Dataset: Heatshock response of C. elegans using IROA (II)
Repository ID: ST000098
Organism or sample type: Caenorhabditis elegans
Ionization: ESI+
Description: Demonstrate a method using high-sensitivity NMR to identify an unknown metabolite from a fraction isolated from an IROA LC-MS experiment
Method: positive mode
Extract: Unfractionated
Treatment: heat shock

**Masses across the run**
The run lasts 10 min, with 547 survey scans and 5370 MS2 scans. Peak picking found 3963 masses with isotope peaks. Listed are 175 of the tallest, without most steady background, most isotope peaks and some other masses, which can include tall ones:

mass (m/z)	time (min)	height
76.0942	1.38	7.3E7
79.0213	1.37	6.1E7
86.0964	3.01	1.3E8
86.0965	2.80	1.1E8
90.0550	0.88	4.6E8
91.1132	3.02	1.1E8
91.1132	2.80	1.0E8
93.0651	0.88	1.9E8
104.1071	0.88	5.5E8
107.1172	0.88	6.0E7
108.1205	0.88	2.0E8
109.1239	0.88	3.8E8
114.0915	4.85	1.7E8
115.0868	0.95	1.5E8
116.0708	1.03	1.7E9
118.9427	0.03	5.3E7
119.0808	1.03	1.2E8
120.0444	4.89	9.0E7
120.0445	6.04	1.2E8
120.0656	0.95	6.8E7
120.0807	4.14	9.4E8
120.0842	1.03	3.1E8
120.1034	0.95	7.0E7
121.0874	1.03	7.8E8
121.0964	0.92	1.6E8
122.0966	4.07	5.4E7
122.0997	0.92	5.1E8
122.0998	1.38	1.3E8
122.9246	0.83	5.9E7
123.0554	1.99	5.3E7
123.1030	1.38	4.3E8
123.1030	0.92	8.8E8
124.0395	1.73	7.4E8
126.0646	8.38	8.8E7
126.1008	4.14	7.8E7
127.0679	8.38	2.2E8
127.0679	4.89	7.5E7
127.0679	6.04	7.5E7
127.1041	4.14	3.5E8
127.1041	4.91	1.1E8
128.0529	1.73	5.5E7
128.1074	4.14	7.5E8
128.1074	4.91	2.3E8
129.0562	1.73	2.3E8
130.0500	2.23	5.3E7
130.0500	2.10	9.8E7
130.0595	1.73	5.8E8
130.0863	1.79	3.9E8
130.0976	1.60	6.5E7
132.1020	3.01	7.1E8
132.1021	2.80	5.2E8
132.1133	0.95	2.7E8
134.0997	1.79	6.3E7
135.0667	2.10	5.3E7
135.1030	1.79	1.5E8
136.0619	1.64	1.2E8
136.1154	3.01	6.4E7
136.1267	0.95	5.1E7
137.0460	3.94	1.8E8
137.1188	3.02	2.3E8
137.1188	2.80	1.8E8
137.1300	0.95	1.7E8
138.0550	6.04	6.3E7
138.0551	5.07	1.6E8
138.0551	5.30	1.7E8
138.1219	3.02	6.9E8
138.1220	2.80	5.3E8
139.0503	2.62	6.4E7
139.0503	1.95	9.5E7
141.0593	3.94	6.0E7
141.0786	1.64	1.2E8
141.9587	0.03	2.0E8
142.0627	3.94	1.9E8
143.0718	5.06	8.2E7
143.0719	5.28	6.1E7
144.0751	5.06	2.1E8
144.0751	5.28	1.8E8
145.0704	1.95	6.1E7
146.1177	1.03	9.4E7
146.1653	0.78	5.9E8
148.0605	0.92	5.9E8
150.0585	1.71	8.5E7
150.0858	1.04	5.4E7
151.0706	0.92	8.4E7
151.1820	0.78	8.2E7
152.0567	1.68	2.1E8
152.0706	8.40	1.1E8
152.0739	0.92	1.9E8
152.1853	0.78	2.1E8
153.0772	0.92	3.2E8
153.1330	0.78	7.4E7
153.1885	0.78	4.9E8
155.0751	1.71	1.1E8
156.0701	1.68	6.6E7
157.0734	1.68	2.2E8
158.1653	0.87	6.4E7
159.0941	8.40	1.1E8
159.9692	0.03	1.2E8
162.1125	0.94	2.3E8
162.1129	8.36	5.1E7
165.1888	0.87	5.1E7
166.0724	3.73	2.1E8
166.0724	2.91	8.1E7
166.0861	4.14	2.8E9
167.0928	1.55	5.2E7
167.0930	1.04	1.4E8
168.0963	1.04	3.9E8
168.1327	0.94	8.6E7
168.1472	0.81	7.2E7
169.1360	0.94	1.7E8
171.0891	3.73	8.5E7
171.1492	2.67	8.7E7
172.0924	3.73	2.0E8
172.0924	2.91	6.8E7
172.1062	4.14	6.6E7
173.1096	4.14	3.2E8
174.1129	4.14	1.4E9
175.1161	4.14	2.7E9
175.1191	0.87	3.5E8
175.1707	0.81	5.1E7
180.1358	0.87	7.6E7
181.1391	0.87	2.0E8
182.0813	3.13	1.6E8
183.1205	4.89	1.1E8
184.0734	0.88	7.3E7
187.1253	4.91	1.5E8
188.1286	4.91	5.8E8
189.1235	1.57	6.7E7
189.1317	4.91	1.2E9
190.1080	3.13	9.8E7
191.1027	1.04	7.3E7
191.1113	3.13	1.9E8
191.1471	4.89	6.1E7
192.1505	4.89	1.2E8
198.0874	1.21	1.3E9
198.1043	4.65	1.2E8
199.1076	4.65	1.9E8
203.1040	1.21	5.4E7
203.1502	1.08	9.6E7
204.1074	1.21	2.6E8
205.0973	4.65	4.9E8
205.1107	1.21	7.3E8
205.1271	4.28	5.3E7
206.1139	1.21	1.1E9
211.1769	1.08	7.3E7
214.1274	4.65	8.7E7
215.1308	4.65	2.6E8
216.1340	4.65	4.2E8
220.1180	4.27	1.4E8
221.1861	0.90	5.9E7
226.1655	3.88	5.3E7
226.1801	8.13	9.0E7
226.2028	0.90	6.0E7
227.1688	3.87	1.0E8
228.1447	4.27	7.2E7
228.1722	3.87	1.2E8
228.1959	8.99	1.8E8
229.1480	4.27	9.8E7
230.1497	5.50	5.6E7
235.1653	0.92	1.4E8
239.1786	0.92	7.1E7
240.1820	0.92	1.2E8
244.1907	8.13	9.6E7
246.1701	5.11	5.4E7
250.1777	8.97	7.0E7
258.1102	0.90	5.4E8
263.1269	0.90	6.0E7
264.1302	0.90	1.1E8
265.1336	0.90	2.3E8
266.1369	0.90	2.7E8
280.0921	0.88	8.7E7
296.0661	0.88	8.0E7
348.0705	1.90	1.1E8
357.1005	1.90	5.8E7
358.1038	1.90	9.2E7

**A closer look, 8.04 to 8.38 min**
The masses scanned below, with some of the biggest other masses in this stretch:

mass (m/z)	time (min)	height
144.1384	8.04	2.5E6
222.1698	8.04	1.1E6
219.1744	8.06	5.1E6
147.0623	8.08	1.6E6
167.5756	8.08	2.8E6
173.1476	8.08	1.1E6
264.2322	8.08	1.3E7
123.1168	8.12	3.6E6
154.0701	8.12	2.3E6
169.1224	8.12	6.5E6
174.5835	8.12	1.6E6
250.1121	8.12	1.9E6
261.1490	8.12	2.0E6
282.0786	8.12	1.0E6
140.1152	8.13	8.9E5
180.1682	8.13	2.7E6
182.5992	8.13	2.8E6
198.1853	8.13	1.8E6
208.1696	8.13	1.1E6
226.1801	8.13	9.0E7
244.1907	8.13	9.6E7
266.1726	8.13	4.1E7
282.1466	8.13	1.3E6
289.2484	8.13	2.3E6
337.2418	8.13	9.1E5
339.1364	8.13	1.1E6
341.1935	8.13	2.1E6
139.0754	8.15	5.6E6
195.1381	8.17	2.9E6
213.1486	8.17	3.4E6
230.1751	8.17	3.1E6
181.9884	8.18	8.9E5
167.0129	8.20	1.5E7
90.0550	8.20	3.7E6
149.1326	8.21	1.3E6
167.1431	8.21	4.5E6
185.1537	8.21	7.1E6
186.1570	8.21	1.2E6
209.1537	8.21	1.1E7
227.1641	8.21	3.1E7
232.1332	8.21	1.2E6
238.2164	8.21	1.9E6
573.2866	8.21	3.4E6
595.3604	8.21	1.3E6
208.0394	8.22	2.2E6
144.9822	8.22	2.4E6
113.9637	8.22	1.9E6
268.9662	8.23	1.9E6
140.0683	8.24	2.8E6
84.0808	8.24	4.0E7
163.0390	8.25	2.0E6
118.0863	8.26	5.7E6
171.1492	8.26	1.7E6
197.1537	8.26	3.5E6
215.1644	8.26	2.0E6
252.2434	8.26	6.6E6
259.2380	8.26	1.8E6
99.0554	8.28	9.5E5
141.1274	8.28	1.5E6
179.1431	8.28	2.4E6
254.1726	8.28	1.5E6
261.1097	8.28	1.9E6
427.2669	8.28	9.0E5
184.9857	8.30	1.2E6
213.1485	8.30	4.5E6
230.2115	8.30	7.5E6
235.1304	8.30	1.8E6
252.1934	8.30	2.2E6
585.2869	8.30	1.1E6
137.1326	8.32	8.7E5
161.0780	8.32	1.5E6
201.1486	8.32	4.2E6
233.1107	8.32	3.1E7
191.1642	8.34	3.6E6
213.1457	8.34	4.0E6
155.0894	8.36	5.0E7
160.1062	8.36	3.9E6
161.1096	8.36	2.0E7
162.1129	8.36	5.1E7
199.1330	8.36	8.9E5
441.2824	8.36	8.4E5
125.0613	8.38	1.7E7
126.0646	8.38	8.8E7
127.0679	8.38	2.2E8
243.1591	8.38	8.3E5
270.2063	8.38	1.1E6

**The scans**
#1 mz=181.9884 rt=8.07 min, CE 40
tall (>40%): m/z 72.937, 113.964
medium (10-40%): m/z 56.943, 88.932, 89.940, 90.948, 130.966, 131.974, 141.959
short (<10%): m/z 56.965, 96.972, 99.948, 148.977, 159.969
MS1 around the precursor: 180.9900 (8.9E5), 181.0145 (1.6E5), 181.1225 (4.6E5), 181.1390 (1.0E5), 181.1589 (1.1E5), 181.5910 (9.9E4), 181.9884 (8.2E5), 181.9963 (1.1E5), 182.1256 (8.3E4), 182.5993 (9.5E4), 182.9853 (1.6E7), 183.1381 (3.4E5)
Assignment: Likely inorganic or metal-containing ion. Estimated probability 0.80.

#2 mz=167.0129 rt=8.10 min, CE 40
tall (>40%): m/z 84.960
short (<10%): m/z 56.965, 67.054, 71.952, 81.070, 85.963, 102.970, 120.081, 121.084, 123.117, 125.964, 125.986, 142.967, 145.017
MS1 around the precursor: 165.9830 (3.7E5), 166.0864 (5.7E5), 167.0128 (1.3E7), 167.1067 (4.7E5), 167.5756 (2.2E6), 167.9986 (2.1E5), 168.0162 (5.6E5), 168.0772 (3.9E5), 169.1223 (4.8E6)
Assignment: Probably not a sample metabolite as such: calcium adduct ion, CaC5H7N2O2+. Estimated probability 0.86.

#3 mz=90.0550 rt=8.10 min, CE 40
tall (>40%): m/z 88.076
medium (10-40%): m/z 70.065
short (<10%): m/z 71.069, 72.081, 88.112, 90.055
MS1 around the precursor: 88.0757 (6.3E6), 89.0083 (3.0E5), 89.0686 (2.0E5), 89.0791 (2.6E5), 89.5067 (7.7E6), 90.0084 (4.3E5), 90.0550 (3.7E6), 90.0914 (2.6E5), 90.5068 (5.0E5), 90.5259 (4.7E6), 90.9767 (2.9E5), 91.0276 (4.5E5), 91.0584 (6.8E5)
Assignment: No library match. No formula scored well. The spectrum may be mixed.

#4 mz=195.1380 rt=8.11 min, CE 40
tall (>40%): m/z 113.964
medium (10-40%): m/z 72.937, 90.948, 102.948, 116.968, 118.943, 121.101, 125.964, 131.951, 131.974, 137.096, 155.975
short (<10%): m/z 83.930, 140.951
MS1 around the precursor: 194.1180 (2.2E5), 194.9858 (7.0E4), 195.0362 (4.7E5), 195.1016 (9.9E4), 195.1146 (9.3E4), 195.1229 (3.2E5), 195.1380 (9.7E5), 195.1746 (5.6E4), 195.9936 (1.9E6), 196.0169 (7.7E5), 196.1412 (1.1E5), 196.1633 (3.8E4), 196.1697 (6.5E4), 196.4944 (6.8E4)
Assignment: The ion is C12H19O2+. A better scan would help confirm this. Much of the strong signal is not assigned to this ion. The spectrum may be mixed.

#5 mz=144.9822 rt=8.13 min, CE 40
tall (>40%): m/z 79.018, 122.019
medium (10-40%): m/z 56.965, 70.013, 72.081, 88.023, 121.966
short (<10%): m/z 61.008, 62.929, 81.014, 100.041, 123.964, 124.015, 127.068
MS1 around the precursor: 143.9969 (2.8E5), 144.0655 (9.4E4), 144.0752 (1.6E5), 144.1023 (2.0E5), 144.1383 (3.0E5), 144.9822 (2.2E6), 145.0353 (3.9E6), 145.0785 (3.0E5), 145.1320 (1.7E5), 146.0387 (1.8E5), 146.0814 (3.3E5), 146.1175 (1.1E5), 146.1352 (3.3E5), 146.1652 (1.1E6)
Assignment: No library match. No formula scored well. The spectrum may be mixed.

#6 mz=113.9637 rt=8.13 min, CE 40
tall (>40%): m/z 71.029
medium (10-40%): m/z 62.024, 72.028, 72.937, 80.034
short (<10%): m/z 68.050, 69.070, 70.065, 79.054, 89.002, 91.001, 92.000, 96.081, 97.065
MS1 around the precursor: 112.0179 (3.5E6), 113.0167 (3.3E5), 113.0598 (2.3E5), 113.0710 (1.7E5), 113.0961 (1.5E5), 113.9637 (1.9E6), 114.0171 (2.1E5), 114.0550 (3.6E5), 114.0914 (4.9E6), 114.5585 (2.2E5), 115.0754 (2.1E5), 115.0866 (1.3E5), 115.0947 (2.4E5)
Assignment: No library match. No formula scored well. The spectrum may be mixed.

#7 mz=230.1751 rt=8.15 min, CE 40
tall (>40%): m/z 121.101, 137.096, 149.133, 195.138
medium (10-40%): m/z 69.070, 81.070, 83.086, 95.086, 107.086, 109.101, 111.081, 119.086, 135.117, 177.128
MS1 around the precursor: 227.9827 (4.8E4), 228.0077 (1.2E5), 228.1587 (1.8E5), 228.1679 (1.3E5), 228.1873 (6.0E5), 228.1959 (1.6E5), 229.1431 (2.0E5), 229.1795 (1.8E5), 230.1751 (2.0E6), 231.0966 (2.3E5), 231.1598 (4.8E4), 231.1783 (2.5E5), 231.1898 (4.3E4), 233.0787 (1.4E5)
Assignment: The ion is C12H24NO3+. Estimated probability 1.00. Class: Lactones.

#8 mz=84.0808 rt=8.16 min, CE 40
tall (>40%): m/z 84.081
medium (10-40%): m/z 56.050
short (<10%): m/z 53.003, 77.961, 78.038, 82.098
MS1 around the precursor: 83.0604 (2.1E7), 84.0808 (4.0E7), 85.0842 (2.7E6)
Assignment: The ion is C5H10N+. May be an in-source fragment.

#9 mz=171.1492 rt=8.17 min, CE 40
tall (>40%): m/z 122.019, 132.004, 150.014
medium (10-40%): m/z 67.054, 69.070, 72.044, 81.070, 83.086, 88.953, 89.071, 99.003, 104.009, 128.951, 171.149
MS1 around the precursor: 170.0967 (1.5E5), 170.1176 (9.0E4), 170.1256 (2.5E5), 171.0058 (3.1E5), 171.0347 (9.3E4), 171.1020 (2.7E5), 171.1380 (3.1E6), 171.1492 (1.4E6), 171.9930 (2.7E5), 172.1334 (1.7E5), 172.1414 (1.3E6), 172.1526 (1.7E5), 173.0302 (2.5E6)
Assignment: Ion formula probably C9H19N2O+. The call may need more than this one scan. Much of the strong signal is not assigned to this ion. The spectrum may be mixed.

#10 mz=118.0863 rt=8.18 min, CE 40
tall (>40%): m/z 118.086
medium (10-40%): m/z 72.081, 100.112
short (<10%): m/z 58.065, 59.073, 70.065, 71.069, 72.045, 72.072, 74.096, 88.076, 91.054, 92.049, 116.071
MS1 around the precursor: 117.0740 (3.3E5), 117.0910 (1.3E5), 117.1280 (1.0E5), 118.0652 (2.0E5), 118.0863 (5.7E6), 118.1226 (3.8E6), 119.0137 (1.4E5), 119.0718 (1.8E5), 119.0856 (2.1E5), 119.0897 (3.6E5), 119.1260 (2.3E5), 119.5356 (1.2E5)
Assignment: The ion is C5H12NO2+. Estimated probability 1.00. Class: Carboxylic acids and derivatives.

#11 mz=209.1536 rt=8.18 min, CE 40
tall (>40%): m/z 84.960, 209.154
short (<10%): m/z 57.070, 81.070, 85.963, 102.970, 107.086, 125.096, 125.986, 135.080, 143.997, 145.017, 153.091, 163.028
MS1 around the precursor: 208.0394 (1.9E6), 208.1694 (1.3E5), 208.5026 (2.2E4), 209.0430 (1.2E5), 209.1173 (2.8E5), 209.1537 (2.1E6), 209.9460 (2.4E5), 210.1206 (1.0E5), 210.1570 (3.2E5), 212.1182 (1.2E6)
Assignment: The ion is C13H21O2+. Another ion of the same compound would help confirm this. Much of the strong signal is not assigned to this ion.

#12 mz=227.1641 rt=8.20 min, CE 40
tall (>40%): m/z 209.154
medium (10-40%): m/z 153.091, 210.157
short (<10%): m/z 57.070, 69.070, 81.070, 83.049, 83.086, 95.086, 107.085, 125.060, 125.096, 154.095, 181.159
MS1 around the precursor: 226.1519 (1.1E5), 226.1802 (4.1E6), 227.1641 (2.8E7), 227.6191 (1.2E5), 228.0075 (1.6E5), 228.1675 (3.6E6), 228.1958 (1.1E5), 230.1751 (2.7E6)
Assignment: The ion is C13H23O3+. Estimated probability 1.00.

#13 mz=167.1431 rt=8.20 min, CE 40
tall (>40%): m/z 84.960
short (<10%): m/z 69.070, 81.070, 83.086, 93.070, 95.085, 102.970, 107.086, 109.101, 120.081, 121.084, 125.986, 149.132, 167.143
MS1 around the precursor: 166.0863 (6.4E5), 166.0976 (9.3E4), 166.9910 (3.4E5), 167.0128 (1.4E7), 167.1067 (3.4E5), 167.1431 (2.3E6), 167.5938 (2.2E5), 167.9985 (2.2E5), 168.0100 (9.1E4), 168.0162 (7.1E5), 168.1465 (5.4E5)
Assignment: Likely formula C11H18O ([M+H]+, ion C11H19O+). Much of the strong signal is not assigned to this ion. The spectrum may be mixed.

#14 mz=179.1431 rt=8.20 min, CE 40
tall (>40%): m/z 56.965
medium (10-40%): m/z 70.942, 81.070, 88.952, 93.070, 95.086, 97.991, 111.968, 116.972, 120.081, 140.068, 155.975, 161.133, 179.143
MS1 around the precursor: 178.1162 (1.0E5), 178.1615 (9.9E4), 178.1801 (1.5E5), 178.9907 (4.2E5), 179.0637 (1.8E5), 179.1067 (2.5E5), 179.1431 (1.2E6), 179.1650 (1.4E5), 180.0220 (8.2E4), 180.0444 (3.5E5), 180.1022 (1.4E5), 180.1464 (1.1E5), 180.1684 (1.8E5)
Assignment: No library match. No formula scored well. Losses from the precursor: H2O to 161.133. Low-mass fragments fit 161.133 C12H17+, 120.081 C8H10N+, 95.086 C7H11+, 93.070 C7H9+, 81.070 C6H9+.

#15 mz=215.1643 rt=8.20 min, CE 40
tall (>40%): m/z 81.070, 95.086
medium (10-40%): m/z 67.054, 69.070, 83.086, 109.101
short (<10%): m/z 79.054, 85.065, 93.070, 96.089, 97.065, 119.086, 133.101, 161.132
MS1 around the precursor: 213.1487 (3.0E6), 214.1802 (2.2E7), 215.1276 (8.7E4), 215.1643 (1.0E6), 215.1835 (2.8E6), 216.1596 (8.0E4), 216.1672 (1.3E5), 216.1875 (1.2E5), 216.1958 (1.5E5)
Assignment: Likely formula C12H22O3 ([M+H]+, ion C12H23O3+). Estimated probability 0.88. The spectrum may be mixed.

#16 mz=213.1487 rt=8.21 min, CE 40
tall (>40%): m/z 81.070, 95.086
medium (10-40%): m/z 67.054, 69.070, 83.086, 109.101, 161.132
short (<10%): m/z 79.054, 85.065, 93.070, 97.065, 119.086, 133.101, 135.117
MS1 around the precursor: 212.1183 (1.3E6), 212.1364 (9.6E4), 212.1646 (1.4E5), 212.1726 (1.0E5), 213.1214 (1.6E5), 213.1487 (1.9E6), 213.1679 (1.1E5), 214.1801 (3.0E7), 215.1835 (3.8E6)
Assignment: Ion formula probably C12H21O3+. A better scan would help confirm this. Estimated probability 0.90.

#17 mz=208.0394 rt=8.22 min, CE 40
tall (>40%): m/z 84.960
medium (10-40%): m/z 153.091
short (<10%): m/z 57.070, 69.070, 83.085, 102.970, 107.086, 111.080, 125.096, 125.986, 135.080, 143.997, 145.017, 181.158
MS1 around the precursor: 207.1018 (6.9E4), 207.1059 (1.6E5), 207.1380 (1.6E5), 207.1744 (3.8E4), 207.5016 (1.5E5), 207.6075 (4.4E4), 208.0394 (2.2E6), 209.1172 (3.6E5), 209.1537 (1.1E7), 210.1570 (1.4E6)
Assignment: Likely inorganic or metal-containing ion. Estimated probability 0.80.

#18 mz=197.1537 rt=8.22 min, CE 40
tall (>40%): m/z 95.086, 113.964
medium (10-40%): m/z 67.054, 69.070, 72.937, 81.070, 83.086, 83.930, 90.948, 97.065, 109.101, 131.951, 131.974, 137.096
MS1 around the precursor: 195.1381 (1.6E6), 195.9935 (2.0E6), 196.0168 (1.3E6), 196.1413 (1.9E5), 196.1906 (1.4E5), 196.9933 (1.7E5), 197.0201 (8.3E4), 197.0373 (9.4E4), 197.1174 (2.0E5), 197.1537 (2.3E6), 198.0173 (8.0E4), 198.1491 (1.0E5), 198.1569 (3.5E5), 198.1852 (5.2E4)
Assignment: The ion is C12H21O2+. Estimated probability 0.91.

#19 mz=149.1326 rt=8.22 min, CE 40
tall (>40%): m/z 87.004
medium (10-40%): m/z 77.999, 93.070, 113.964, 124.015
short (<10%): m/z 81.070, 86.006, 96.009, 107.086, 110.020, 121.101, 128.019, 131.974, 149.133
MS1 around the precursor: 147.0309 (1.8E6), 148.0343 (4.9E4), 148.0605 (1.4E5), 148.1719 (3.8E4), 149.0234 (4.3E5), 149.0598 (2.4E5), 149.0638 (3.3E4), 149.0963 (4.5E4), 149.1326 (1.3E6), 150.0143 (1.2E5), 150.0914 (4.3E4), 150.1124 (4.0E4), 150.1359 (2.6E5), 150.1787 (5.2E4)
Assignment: The ion is C11H17+. Another ion of the same compound would help confirm this. Much of the strong signal is not assigned to this ion.

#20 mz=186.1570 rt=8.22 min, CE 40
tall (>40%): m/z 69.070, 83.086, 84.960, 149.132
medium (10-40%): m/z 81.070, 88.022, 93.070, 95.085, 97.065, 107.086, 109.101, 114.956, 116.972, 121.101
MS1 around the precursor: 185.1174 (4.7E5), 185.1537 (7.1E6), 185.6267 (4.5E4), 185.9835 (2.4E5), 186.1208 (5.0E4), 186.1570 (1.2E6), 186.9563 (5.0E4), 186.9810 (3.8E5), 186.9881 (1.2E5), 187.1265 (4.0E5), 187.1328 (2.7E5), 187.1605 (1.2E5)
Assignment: Likely formula C11H20O2 ([M+H]+, ion C11H21O2+). The selected precursor is its M+1 isotope peak. Estimated probability 0.88.

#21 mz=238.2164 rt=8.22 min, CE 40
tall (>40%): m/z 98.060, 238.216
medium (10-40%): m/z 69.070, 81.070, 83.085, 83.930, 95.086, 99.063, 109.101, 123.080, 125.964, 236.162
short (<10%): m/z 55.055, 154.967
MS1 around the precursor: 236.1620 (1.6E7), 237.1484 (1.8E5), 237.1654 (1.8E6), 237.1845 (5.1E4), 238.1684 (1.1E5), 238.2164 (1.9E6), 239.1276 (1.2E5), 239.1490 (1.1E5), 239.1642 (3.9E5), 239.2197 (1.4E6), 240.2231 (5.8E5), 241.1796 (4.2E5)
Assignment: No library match. No formula scored well. Low-mass fragments fit 98.060 C5H8NO+, 95.086 C7H11+, 83.085 C6H11+, 81.070 C6H9+, 69.070 C5H9+.

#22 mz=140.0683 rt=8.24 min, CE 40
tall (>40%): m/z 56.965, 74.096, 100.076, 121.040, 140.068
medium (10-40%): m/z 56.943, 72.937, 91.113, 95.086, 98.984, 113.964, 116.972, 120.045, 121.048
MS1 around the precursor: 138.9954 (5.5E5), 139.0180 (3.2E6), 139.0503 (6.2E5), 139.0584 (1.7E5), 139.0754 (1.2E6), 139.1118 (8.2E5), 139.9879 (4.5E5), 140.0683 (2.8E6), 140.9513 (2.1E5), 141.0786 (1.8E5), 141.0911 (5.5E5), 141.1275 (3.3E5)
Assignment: The ion is C5H11NNaO2+. Another ion of the same compound would help confirm this. Much of the strong signal is not assigned to this ion.

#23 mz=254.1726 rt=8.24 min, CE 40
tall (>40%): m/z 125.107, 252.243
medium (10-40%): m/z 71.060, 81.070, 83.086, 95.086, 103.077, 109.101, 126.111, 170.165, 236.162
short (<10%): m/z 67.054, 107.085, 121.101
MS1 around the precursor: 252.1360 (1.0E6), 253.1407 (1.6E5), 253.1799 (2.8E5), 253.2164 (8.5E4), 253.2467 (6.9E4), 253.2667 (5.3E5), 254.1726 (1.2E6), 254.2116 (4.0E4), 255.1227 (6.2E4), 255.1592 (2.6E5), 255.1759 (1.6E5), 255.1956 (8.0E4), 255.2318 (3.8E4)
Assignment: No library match. No formula scored well. Losses from the precursor: H2O to 236.162. Low-mass fragments fit 83.086 C6H11+.

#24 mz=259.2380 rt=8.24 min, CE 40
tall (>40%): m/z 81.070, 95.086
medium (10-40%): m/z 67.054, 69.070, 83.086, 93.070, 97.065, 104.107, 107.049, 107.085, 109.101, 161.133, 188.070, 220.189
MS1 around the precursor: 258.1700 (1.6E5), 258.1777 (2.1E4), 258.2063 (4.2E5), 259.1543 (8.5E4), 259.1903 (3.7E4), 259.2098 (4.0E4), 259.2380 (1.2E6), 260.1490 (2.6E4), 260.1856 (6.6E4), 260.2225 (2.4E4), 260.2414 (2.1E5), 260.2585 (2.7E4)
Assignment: Ion formula probably C14H31N2O2+. The call may need more than this one scan. Estimated probability 0.72.

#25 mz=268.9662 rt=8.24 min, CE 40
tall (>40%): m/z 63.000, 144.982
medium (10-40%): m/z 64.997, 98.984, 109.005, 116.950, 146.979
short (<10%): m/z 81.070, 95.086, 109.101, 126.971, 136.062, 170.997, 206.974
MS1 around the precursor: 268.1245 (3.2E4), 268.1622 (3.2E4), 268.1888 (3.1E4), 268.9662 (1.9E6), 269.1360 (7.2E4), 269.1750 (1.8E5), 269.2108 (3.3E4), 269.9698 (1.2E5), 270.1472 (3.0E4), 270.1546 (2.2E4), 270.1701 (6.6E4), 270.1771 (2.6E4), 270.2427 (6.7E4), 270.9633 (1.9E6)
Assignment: Best structure, with high confidence: Tris(2-chloroethyl) phosphite, ClCCOP(OCCCl)OCCCl (C6H12Cl3O3P, [M+H]+). Estimated probability 1.00.
Chance of each structure for C6H12Cl3O3P [M+H]+: Tris(2-chloroethyl) phosphite, ClCCOP(OCCCl)OCCCl 1.00; none of these 0.00

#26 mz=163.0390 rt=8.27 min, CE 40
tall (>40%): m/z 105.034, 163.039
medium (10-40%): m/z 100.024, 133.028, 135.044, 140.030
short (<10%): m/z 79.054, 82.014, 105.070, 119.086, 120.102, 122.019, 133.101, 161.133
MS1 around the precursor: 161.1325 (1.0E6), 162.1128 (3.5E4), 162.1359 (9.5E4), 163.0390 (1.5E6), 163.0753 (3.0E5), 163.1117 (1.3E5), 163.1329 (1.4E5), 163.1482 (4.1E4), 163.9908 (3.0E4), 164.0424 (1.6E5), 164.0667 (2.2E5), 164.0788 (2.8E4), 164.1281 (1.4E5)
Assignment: The ion is C9H7O3+. Estimated probability 0.99.

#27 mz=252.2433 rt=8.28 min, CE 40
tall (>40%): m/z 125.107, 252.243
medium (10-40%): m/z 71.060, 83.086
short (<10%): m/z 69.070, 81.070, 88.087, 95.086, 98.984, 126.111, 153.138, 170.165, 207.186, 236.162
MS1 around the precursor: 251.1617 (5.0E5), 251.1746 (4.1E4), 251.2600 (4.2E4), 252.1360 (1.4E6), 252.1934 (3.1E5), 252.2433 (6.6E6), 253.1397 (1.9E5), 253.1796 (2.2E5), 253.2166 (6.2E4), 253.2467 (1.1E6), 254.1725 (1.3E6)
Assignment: Likely formula C15H29N3 ([M+H]+, ion C15H30N3+). Estimated probability 0.90.
Chance of each structure for C15H29N3 [M+H]+: 2,3-dicyclohexyl-1,1-dimethylguanidine, CN(C)C(=NC1CCCCC1)NC1CCCCC1 0.51; none of these 0.49

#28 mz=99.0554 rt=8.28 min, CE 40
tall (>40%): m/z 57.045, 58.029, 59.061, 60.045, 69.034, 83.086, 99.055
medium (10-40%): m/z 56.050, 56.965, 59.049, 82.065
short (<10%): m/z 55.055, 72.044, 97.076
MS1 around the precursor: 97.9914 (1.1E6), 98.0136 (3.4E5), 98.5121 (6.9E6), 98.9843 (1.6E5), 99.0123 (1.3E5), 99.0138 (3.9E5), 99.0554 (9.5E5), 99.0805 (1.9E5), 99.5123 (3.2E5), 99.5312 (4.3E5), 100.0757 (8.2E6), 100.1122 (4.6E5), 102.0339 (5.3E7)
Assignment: The ion is C4H7N2O+. Estimated probability 0.97.

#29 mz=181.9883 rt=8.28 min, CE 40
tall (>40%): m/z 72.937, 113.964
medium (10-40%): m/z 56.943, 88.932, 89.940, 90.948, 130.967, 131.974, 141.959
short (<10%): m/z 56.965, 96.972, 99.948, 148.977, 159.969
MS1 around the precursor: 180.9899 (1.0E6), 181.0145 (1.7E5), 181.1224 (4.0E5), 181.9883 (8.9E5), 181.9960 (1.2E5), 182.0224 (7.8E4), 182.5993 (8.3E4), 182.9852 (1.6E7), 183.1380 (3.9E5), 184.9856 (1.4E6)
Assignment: Likely inorganic or metal-containing ion. Estimated probability 0.80.

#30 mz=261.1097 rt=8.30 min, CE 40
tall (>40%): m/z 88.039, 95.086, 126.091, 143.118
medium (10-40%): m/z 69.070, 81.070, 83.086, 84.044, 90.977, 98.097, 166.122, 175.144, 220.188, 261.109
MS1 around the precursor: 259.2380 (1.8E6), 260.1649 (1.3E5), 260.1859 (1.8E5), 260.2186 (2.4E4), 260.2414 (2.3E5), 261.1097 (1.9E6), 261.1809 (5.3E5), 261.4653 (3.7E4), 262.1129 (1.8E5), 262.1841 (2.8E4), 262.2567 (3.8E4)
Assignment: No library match. No formula scored well. Low-mass fragments fit 143.118 C7H15N2O+, 126.091 C7H12NO+, 95.086 C7H11+, 88.039 C3H6NO2+, 83.086 C6H11+.

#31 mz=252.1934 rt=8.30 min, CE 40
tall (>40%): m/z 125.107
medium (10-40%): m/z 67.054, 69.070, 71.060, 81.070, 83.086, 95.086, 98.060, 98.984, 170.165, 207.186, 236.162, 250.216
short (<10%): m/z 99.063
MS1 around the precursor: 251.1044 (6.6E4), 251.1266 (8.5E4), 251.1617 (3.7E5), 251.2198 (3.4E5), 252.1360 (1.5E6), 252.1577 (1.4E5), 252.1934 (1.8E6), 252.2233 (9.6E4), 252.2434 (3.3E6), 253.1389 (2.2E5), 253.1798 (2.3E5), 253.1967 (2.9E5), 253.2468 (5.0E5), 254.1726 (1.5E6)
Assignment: The ion is C13H27NNaO2+. Another ion of the same compound would help confirm this. The spectrum may be mixed.

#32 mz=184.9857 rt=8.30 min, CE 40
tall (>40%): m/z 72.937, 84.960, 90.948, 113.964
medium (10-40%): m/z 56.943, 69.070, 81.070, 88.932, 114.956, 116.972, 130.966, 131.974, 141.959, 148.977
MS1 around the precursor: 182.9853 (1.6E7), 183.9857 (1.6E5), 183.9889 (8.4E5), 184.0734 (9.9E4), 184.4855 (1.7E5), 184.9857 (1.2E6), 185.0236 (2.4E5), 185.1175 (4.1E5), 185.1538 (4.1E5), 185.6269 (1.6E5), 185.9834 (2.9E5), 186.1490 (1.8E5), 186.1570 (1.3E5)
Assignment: Likely inorganic or metal-containing ion. Estimated probability 0.80. The spectrum may be mixed.

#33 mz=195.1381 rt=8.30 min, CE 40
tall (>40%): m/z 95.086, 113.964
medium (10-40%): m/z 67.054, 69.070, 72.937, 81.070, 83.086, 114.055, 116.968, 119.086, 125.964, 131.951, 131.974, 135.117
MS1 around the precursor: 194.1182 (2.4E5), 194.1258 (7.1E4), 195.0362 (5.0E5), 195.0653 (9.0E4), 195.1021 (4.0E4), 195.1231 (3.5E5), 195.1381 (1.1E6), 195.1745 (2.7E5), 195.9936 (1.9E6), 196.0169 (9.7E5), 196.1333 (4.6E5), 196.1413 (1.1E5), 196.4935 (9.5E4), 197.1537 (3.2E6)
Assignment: Likely formula C12H18O2 ([M+H]+, ion C12H19O2+). Much of the strong signal is not assigned to this ion. The spectrum may be mixed.

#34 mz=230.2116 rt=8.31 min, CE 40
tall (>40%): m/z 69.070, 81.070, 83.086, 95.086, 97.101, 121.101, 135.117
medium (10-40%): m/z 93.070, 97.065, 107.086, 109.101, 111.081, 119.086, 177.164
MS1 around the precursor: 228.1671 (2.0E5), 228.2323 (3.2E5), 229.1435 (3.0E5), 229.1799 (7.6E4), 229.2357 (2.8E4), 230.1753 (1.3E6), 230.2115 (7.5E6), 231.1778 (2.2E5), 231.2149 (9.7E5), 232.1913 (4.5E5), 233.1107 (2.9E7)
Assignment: Likely formula C13H27NO2 ([M+H]+, ion C13H28NO2+). Estimated probability 0.79.
Chance of each structure for C13H27NO2 [M+H]+: NC(=O)CCCCCCCCCCCCO (in silico) 0.07; 13-amino-tridecanoic acid, NCCCCCCCCCCCCC(=O)O 0.05; 12-aminotridecanoic acid, CC(N)CCCCCCCCCCC(=O)O 0.05; none of these 0.83

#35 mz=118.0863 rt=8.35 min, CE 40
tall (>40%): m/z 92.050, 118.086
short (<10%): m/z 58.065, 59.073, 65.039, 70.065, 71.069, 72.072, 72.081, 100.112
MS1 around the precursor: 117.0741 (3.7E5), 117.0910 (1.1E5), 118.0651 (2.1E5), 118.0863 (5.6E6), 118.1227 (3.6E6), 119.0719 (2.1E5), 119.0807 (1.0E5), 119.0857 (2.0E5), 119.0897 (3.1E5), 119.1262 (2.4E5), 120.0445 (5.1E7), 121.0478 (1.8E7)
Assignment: The ion is C5H12NO2+. Much of the strong signal is not assigned to this ion.

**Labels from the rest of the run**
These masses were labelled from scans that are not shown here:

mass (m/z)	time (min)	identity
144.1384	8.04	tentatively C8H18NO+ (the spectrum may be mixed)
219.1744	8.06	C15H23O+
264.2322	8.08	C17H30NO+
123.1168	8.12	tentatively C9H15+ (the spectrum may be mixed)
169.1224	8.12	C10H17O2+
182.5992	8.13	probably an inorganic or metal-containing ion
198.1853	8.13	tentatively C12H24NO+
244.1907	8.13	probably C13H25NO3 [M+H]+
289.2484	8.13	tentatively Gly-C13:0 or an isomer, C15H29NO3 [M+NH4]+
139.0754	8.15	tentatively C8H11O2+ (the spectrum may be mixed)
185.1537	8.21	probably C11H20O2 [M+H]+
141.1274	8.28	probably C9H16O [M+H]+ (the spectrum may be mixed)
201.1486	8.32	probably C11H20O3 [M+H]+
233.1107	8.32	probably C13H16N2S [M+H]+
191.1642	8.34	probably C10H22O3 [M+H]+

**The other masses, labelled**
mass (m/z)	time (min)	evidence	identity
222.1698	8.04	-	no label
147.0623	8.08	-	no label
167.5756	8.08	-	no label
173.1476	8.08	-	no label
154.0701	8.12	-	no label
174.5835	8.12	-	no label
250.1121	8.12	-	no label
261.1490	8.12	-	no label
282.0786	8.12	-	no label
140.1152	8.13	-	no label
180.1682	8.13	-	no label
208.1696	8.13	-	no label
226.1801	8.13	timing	probably [M+H-H2O]+ of the molecule that gives 244.1907 (C13H25NO3)
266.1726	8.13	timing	probably [M+Na]+ of the molecule that gives 244.1907 (C13H25NO3)
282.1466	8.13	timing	probably [M+K]+ of the molecule that gives 244.1907 (C13H25NO3)
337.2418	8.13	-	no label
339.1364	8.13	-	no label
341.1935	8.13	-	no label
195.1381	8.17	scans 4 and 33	probably C12H18O2 [M+H]+ (the spectrum may be mixed)
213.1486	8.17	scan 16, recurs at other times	tentatively C12H21O3+ (perhaps background, or a peak's tail)
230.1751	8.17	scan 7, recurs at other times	C12H24NO3+ (perhaps background, or a peak's tail)
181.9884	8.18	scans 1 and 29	probably an inorganic or metal-containing ion
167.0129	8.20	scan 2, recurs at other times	probably a calcium adduct ion (perhaps background, or a peak's tail)
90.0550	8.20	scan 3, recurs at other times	no label (perhaps background, or a peak's tail)
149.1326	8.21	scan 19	probably C11H17+ (the spectrum may be mixed)
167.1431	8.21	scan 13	probably C11H18O [M+H]+ (the spectrum may be mixed)
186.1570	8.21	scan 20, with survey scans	probably an isotope peak of 185.1537
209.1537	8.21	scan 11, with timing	C13H21O2+, probably an in-source fragment of the molecule that gives 227.1641 (C13H23O3+)
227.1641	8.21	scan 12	C13H23O3+
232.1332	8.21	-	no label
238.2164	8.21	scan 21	no label
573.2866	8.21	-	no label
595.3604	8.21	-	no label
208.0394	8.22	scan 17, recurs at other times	probably an inorganic or metal-containing ion (perhaps background, or a peak's tail)
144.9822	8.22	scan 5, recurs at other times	no label (perhaps background, or a peak's tail)
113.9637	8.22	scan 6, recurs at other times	no label (perhaps background, or a peak's tail)
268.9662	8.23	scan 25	Tris(2-chloroethyl) phosphite, C6H12Cl3O3P [M+H]+
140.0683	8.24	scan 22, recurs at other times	probably C5H11NNaO2+ (the spectrum may be mixed) (perhaps background, or a peak's tail)
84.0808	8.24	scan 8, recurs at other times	probably C5H10N+ (perhaps background, or a peak's tail)
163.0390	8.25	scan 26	C9H7O3+
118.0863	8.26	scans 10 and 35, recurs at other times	C5H12NO2+ (perhaps background, or a peak's tail)
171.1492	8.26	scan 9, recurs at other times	tentatively C9H19N2O+ (the spectrum may be mixed) (perhaps background, or a peak's tail)
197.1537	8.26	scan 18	C12H21O2+
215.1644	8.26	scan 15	probably C12H22O3 [M+H]+ (the spectrum may be mixed)
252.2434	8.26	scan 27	probably C15H29N3 [M+H]+
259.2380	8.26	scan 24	tentatively C14H31N2O2+
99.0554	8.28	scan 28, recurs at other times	C4H7N2O+ (perhaps background, or a peak's tail)
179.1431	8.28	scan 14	no label
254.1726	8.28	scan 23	no label
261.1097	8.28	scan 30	no label
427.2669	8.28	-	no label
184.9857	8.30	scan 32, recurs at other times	probably an inorganic or metal-containing ion (perhaps background, or a peak's tail)
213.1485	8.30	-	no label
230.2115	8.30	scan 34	probably C13H27NO2 [M+H]+
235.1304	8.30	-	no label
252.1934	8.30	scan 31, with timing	probably [M+Na]+ of the molecule that gives 230.2115 (C13H27NO2)
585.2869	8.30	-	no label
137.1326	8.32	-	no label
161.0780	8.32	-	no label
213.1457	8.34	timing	probably [M+Na]+ of the molecule that gives 191.1642 (C10H22O3)
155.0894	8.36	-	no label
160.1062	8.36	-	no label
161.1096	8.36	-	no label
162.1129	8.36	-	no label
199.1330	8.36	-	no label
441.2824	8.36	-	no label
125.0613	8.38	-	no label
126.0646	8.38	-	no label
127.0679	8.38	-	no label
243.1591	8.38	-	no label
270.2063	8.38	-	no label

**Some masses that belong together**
- At 8.13 min, 4 masses probably come from one molecule, C13H25NO3: 244.1907 [M+H]+, 266.1726 [M+Na]+, 282.1466 [M+K]+ and 226.1801 [M+H-H2O]+.
- At 8.30 min, 2 masses probably come from one molecule, C13H27NO2: 230.2115 [M+H]+ and 252.1934 [M+Na]+.
- At 8.34 min, 2 masses probably come from one molecule, C10H22O3: 191.1642 [M+H]+ and 213.1457 [M+Na]+.